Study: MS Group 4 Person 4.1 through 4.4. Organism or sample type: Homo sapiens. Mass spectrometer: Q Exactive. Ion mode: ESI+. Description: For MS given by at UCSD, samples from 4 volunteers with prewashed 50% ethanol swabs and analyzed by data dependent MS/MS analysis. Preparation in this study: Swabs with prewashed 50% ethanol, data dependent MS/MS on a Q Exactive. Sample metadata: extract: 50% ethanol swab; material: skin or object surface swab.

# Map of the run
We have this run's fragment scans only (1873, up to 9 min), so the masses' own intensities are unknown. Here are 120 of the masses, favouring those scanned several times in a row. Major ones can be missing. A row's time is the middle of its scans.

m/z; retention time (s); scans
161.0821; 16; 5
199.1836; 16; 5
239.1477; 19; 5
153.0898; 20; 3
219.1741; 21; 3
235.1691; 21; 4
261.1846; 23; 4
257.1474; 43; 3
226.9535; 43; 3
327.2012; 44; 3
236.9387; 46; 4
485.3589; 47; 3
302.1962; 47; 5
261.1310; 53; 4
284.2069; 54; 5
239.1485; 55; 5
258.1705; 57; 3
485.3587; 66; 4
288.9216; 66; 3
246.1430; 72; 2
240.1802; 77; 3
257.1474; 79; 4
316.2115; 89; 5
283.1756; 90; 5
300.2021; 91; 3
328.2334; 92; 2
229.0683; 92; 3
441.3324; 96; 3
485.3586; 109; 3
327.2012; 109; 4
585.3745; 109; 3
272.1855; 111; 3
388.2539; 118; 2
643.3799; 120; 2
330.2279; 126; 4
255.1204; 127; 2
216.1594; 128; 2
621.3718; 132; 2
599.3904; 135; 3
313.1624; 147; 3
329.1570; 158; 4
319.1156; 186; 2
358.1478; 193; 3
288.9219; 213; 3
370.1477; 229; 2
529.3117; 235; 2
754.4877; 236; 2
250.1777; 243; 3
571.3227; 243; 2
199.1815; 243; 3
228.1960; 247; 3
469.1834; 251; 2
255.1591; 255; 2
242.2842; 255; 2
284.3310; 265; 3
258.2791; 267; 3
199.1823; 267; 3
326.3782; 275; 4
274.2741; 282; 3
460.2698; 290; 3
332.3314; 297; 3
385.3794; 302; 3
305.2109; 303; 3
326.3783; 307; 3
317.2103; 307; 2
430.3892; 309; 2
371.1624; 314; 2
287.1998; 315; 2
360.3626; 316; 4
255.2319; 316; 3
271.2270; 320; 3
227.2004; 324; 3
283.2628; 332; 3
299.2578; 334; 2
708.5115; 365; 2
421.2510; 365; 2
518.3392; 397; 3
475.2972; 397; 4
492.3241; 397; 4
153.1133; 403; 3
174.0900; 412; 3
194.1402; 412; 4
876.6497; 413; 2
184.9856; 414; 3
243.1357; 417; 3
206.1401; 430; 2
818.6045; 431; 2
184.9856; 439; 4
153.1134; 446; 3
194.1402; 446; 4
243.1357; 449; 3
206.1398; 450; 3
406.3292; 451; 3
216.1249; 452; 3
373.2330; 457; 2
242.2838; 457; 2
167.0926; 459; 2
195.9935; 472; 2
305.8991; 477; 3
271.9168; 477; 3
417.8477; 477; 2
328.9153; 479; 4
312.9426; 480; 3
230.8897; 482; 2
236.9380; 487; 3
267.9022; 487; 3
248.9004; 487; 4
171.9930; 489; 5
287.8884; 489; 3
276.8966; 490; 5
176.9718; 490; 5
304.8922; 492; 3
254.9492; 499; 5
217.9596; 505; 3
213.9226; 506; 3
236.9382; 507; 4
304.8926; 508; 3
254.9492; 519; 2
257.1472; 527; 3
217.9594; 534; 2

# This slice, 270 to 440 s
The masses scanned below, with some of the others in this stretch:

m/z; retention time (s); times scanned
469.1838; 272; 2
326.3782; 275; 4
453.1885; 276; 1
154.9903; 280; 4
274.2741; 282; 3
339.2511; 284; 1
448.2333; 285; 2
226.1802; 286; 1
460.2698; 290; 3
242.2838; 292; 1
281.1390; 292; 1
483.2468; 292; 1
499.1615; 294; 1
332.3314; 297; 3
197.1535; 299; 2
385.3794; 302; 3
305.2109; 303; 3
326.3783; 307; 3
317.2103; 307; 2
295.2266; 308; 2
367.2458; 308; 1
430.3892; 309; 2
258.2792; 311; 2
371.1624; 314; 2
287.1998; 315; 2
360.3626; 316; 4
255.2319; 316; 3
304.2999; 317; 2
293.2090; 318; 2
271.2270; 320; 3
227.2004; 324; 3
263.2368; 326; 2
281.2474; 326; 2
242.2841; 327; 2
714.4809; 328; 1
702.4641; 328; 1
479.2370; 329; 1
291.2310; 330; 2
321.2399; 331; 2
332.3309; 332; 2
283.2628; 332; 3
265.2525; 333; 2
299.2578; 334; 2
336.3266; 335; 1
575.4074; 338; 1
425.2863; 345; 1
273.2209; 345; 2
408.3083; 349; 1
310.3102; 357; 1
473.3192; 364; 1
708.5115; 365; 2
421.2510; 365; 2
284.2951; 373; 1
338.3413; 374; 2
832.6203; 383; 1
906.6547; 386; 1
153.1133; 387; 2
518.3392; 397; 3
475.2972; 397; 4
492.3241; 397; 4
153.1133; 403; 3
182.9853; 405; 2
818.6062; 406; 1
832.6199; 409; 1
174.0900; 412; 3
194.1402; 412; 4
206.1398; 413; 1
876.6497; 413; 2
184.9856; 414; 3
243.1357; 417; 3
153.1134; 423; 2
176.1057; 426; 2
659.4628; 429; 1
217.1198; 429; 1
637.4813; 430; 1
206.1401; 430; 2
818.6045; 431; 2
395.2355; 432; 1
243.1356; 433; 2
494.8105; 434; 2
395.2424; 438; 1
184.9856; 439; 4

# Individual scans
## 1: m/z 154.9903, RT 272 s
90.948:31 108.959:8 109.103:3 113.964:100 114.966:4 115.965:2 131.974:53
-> Reads as inorganic or metal-containing ion.

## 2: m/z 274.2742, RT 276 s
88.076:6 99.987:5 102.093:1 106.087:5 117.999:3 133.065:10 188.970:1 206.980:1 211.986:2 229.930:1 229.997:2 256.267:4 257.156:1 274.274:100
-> Ion formula C16H36NO2+; adduct and structure open.

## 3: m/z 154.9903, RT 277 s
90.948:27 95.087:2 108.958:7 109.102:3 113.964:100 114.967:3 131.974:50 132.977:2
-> Reads as inorganic or metal-containing ion.

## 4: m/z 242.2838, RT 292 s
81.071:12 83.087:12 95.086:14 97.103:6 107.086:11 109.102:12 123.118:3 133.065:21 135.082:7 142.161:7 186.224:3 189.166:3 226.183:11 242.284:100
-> Tentative composition C16H36N+. This scan alone may not settle the call.

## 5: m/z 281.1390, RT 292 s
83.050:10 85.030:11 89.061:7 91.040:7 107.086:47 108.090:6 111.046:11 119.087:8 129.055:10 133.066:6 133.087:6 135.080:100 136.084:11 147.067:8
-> Tentative composition C15H21O5+. This scan alone may not settle the call.
Peaks: 83.050 = C5H7O+ | 107.086 = C8H11+ | 119.087 = C9H11+ | 129.055 = C6H9O3+ | 135.080 = C9H11O+
Candidates for C15H20O5 [M+H]+, with the chance of each: Phaseic acid, CC(C=CC1(O)C2(C)COC1(C)CC(=O)C2)=CC(=O)O (0.25) | CC(C=CC(=O)O)C(=O)C1(C)CCC2C(C)C(=O)OC21 (0.03) | not listed (0.72)

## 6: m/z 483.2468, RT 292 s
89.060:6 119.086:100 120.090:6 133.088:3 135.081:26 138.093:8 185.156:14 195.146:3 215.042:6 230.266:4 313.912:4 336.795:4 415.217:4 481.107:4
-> By mass alone: 119.086 C9H11+, 89.060 C4H9O2+. Formula: undetermined. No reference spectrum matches.

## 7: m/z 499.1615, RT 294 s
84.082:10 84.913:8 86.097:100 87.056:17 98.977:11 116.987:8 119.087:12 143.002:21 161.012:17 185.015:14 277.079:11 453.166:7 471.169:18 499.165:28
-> Mass differences fit CO to 471.169. By mass alone: 87.056 C3H7N2O+, 86.097 C5H12N+. Commonly read as 86.097 (leucine or isoleucine immonium), though other structures fit. Formula: undetermined. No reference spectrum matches.

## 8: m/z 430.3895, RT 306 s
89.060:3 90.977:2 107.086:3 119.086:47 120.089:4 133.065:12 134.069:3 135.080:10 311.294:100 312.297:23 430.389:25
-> Ion C25H52NO4+, likely [M]+ of C25H52NO4; structure open.
Peaks: 119.086 = C9H11+ | 133.065 = C9H9O+ | 135.080 = C9H11O+ | 311.294 = C20H39O2+ | 430.389 = precursor
Candidates, with the chance of each: bis(2-hydroxyethyl)-methyl-(2-octadecanoyloxyethyl)azanium, CCCCCCCCCCCCCCCCCC(=O)OCC[N+](C)(CCO)CCO as [M]+ (0.59) | 2-(2-prop-2-enoxyethoxy)ethyl octadecanoate, C=CCOCCOCCOC(=O)CCCCCCCCCCCCCCCCC as [M+NH4]+ (0.04) | 2-[2-[2-(methylamino)ethoxy]ethoxy]ethyl octadecanoate, CCCCCCCCCCCCCCCCCC(=O)OCCOCCOCCNC as [M+H]+ (0.03) | not listed (0.34)

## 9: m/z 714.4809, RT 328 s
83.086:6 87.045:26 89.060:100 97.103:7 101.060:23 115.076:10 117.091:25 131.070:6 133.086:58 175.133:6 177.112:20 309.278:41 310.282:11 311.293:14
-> By mass alone: 117.091 C6H13O2+, 115.076 C6H11O2+, 101.060 C5H9O2+, 89.060 C4H9O2+, 87.045 C4H7O2+, 83.086 C6H11+. Commonly read as 89.060 (polyethylene glycol unit), though other structures fit. Formula: undetermined. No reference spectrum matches.

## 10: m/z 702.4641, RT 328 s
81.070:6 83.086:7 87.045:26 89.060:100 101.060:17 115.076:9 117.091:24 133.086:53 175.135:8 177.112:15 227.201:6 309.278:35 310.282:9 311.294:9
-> By mass alone: 117.091 C6H13O2+, 115.076 C6H11O2+, 101.060 C5H9O2+, 89.060 C4H9O2+, 87.045 C4H7O2+, 83.086 C6H11+, 81.070 C6H9+. Commonly read as 89.060 (polyethylene glycol unit), though other structures fit. Formula: undetermined. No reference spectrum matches.

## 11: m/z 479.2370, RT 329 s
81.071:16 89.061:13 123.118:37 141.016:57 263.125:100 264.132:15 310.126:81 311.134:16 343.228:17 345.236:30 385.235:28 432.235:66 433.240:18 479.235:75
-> Ion C22H36N2NaO8+, likely [M+Na]+ of C22H36N2O8; structure open. Class: Prenol lipids.
Peaks: 141.016 = C4H6NaO4+ | 310.126 = C13H21NNaO6+ | 385.235 = C19H33N2O6+ | 479.235 = precursor

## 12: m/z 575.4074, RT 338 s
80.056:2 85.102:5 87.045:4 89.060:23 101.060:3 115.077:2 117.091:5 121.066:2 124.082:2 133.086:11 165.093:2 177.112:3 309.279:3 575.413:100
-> By mass alone: 117.091 C6H13O2+, 101.060 C5H9O2+, 89.060 C4H9O2+, 87.045 C4H7O2+, 85.102 C6H13+. Commonly read as 89.060 (polyethylene glycol unit), though other structures fit. Formula: undetermined. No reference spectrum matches.

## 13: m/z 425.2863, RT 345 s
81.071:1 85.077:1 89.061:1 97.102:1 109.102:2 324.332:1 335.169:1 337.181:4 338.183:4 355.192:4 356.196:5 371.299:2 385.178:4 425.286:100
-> By mass alone: 81.071 C6H9+. Formula: undetermined. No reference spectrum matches.

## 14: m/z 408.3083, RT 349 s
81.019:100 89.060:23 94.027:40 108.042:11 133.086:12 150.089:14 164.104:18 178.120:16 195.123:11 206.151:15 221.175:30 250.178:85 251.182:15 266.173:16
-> By mass alone: 133.086 C6H13O3+, 89.060 C4H9O2+. Commonly read as 89.060 (polyethylene glycol unit), though other structures fit. Formula: undetermined. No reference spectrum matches.

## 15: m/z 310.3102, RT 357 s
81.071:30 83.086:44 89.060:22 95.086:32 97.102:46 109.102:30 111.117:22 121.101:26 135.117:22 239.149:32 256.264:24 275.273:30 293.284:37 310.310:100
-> Ion C20H40NO+, likely [M+H]+ of C20H39NO; structure open.
Peaks: 81.071 = C6H9+ | 83.086 = C6H11+ | 95.086 = C7H11+ | 97.102 = C7H13+ | 109.102 = C8H13+ | 111.117 = C8H15+ | 121.101 = C9H13+ | 135.117 = C10H15+ | 256.264 = C16H34NO+ | 275.273 = C20H35+ | 293.284 = C20H37O+ | 310.310 = precursor

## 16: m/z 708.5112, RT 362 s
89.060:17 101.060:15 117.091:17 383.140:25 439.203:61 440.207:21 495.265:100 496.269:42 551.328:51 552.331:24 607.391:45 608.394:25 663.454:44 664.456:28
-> Mass differences fit C2H7N to 663.454. By mass alone: 117.091 C6H13O2+, 101.060 C5H9O2+, 89.060 C4H9O2+. Commonly read as 89.060 (polyethylene glycol unit), though other structures fit. Formula: undetermined. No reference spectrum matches.

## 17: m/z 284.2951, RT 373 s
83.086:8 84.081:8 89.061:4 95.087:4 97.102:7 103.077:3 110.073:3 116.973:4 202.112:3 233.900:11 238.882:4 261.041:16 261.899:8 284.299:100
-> By mass alone: 97.102 C7H13+, 84.081 C5H10N+, 83.086 C6H11+. Commonly read as 84.081 (lysine or pipecolate immonium), though other structures fit. Formula: undetermined. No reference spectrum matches.

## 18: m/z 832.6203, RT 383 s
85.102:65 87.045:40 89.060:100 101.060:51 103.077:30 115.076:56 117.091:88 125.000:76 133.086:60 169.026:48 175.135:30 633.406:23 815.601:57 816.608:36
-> By mass alone: 117.091 C6H13O2+, 115.076 C6H11O2+, 101.060 C5H9O2+, 89.060 C4H9O2+, 87.045 C4H7O2+, 85.102 C6H13+. Commonly read as 89.060 (polyethylene glycol unit), though other structures fit. Formula: undetermined. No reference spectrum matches.

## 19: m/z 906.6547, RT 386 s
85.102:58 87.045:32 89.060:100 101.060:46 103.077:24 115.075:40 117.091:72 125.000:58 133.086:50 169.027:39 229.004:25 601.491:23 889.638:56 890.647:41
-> By mass alone: 133.086 C6H13O3+, 117.091 C6H13O2+, 115.075 C6H11O2+, 101.060 C5H9O2+, 89.060 C4H9O2+, 85.102 C6H13+. Commonly read as 133.086 (polyethylene glycol unit), 89.060 (polyethylene glycol unit), though other structures fit. Formula: undetermined. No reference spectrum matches.

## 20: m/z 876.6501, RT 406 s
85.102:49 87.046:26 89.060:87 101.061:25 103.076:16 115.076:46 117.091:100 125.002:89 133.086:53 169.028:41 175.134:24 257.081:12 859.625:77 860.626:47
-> Mass differences fit NH3 to 859.625. By mass alone: 133.086 C6H13O3+, 117.091 C6H13O2+, 115.076 C6H11O2+, 103.076 C5H11O2+, 89.060 C4H9O2+, 85.102 C6H13+. Commonly read as 133.086 (polyethylene glycol unit), 89.060 (polyethylene glycol unit), though other structures fit. Formula: undetermined. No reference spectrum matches.

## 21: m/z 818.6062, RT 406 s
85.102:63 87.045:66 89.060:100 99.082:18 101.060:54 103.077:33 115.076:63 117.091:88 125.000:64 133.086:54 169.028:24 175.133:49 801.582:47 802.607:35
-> Mass differences fit NH3 to 801.582. By mass alone: 133.086 C6H13O3+, 117.091 C6H13O2+, 115.076 C6H11O2+, 101.060 C5H9O2+, 89.060 C4H9O2+, 87.045 C4H7O2+, 85.102 C6H13+. Commonly read as 133.086 (polyethylene glycol unit), 89.060 (polyethylene glycol unit), though other structures fit. Formula: undetermined. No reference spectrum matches.

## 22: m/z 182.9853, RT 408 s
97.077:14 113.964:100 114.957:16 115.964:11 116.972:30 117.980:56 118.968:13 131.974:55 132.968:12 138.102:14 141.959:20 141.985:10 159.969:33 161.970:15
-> Reads as inorganic or metal-containing ion.

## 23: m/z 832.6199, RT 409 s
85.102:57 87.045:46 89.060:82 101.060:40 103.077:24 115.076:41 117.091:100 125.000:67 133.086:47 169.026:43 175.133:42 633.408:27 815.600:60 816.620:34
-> By mass alone: 117.091 C6H13O2+, 115.076 C6H11O2+, 101.060 C5H9O2+, 89.060 C4H9O2+, 85.102 C6H13+. Commonly read as 89.060 (polyethylene glycol unit), though other structures fit. Formula: undetermined. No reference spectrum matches.

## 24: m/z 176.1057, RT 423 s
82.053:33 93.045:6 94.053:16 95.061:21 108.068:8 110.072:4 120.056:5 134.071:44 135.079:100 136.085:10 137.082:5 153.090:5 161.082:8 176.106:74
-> By mass alone: 134.071 C7H8N3+, 120.056 C6H6N3+. Formula: undetermined. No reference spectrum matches.

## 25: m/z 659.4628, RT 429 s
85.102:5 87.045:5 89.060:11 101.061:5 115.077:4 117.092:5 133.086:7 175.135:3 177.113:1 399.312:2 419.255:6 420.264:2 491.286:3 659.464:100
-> By mass alone: 89.060 C4H9O2+. Commonly read as 89.060 (polyethylene glycol unit), though other structures fit. Formula: undetermined. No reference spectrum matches.

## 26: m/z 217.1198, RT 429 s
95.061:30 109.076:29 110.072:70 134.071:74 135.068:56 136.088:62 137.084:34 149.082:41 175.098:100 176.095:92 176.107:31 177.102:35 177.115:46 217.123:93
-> By mass alone: 134.071 C7H8N3+, 110.072 C5H8N3+, 109.076 C6H9N2+, 95.061 C5H7N2+. Commonly read as 110.072 (histidine immonium), though other structures fit. Formula: undetermined. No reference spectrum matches.

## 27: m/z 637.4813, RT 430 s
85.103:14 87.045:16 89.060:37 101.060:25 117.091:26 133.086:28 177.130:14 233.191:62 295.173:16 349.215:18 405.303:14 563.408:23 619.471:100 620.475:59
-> Mass differences fit H2O to 619.471. By mass alone: 117.091 C6H13O2+, 101.060 C5H9O2+, 89.060 C4H9O2+. Commonly read as 89.060 (polyethylene glycol unit), though other structures fit. Formula: undetermined. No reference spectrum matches.

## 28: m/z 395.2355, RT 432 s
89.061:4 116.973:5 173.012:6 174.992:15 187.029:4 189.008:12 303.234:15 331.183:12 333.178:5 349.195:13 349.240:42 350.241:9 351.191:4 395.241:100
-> Mass differences fit C2H6O to 349.195. By mass alone: 89.061 C4H9O2+. Formula: undetermined. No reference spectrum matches.

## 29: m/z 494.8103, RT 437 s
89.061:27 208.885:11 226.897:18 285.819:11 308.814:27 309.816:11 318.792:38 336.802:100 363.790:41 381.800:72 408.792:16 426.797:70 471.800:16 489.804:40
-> Reads as inorganic or metal-containing ion.

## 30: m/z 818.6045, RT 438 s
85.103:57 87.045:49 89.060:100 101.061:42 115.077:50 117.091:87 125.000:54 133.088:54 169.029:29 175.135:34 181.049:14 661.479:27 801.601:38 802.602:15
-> Tentative composition C48H85NO7P+.

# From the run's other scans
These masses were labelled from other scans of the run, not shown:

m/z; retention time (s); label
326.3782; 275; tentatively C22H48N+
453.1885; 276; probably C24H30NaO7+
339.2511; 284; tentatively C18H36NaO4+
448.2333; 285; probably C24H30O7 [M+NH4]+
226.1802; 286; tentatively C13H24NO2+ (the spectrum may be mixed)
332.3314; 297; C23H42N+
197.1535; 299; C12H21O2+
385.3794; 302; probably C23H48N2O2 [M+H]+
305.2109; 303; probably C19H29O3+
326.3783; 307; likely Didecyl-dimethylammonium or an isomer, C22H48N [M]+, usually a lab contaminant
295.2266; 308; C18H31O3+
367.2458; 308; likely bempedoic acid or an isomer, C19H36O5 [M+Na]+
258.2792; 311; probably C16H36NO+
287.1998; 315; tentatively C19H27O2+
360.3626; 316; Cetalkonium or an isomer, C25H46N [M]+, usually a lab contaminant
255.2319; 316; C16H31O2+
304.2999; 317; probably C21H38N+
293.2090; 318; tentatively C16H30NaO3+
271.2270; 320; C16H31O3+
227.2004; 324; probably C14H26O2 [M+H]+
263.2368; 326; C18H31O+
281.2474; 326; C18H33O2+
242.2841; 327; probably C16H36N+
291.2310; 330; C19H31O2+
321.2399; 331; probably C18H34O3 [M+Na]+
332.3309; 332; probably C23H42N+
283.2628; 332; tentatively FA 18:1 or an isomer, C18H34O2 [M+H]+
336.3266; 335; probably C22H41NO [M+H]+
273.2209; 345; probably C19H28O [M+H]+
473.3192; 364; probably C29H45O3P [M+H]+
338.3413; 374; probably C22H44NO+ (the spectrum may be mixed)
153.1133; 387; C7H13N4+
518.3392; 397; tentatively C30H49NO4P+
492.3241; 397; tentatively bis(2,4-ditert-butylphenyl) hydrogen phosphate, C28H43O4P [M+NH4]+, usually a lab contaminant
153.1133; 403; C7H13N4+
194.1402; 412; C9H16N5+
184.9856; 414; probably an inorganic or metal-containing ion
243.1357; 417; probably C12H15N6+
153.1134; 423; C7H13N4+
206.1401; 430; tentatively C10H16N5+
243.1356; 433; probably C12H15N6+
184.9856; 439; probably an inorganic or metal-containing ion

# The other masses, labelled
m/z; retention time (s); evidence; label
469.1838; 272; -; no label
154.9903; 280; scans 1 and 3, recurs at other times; probably an inorganic or metal-containing ion (perhaps background, or a peak's tail)
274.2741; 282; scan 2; probably C16H36NO2+
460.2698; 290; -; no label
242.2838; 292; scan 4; tentatively C16H36N+
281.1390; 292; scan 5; tentatively C15H21O5+
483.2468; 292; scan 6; no label
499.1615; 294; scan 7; no label
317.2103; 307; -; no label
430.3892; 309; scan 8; probably C25H52NO4 [M]+
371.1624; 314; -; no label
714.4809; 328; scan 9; no label
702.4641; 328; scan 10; no label
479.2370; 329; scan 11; probably C22H36N2O8 [M+Na]+
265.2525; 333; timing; probably [M+H-H2O]+ of the molecule that gives 283.2628 (tentatively FA 18:1 or an isomer)
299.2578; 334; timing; probably [M+H]+ of the molecule that gives 321.2399 (C18H34O3)
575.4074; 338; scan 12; no label
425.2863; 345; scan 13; no label
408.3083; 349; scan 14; no label
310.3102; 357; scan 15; probably C20H39NO [M+H]+
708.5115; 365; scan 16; no label
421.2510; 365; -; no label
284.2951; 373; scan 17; no label
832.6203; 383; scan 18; no label
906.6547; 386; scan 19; no label
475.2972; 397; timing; probably [M+H]+ of the molecule that gives 492.3241 (C28H43O4P), usually a lab contaminant
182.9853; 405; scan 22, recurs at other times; probably an inorganic or metal-containing ion (perhaps background, or a peak's tail)
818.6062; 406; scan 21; no label
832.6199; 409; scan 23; no label
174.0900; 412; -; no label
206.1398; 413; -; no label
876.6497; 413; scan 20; no label
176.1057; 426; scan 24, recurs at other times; no label (perhaps background, or a peak's tail)
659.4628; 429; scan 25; no label
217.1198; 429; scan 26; no label
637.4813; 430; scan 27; no label
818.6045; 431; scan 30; tentatively C48H85NO7P+
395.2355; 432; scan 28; no label
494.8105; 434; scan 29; probably an inorganic or metal-containing ion
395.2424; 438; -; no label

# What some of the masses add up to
- At 331 s, 2 masses probably come from one molecule, C18H34O3: 321.2399 [M+Na]+ and 299.2578 [M+H]+.
- At 332 s, 2 masses probably come from one molecule, tentatively FA 18:1 or an isomer (C18H34O2): 283.2628 [M+H]+ and 265.2525 [M+H-H2O]+.
- At 397 s, 2 masses probably come from one molecule, tentatively bis(2,4-ditert-butylphenyl) hydrogen phosphate (C28H43O4P), usually a lab contaminant: 492.3241 [M+NH4]+ and 475.2972 [M+H]+.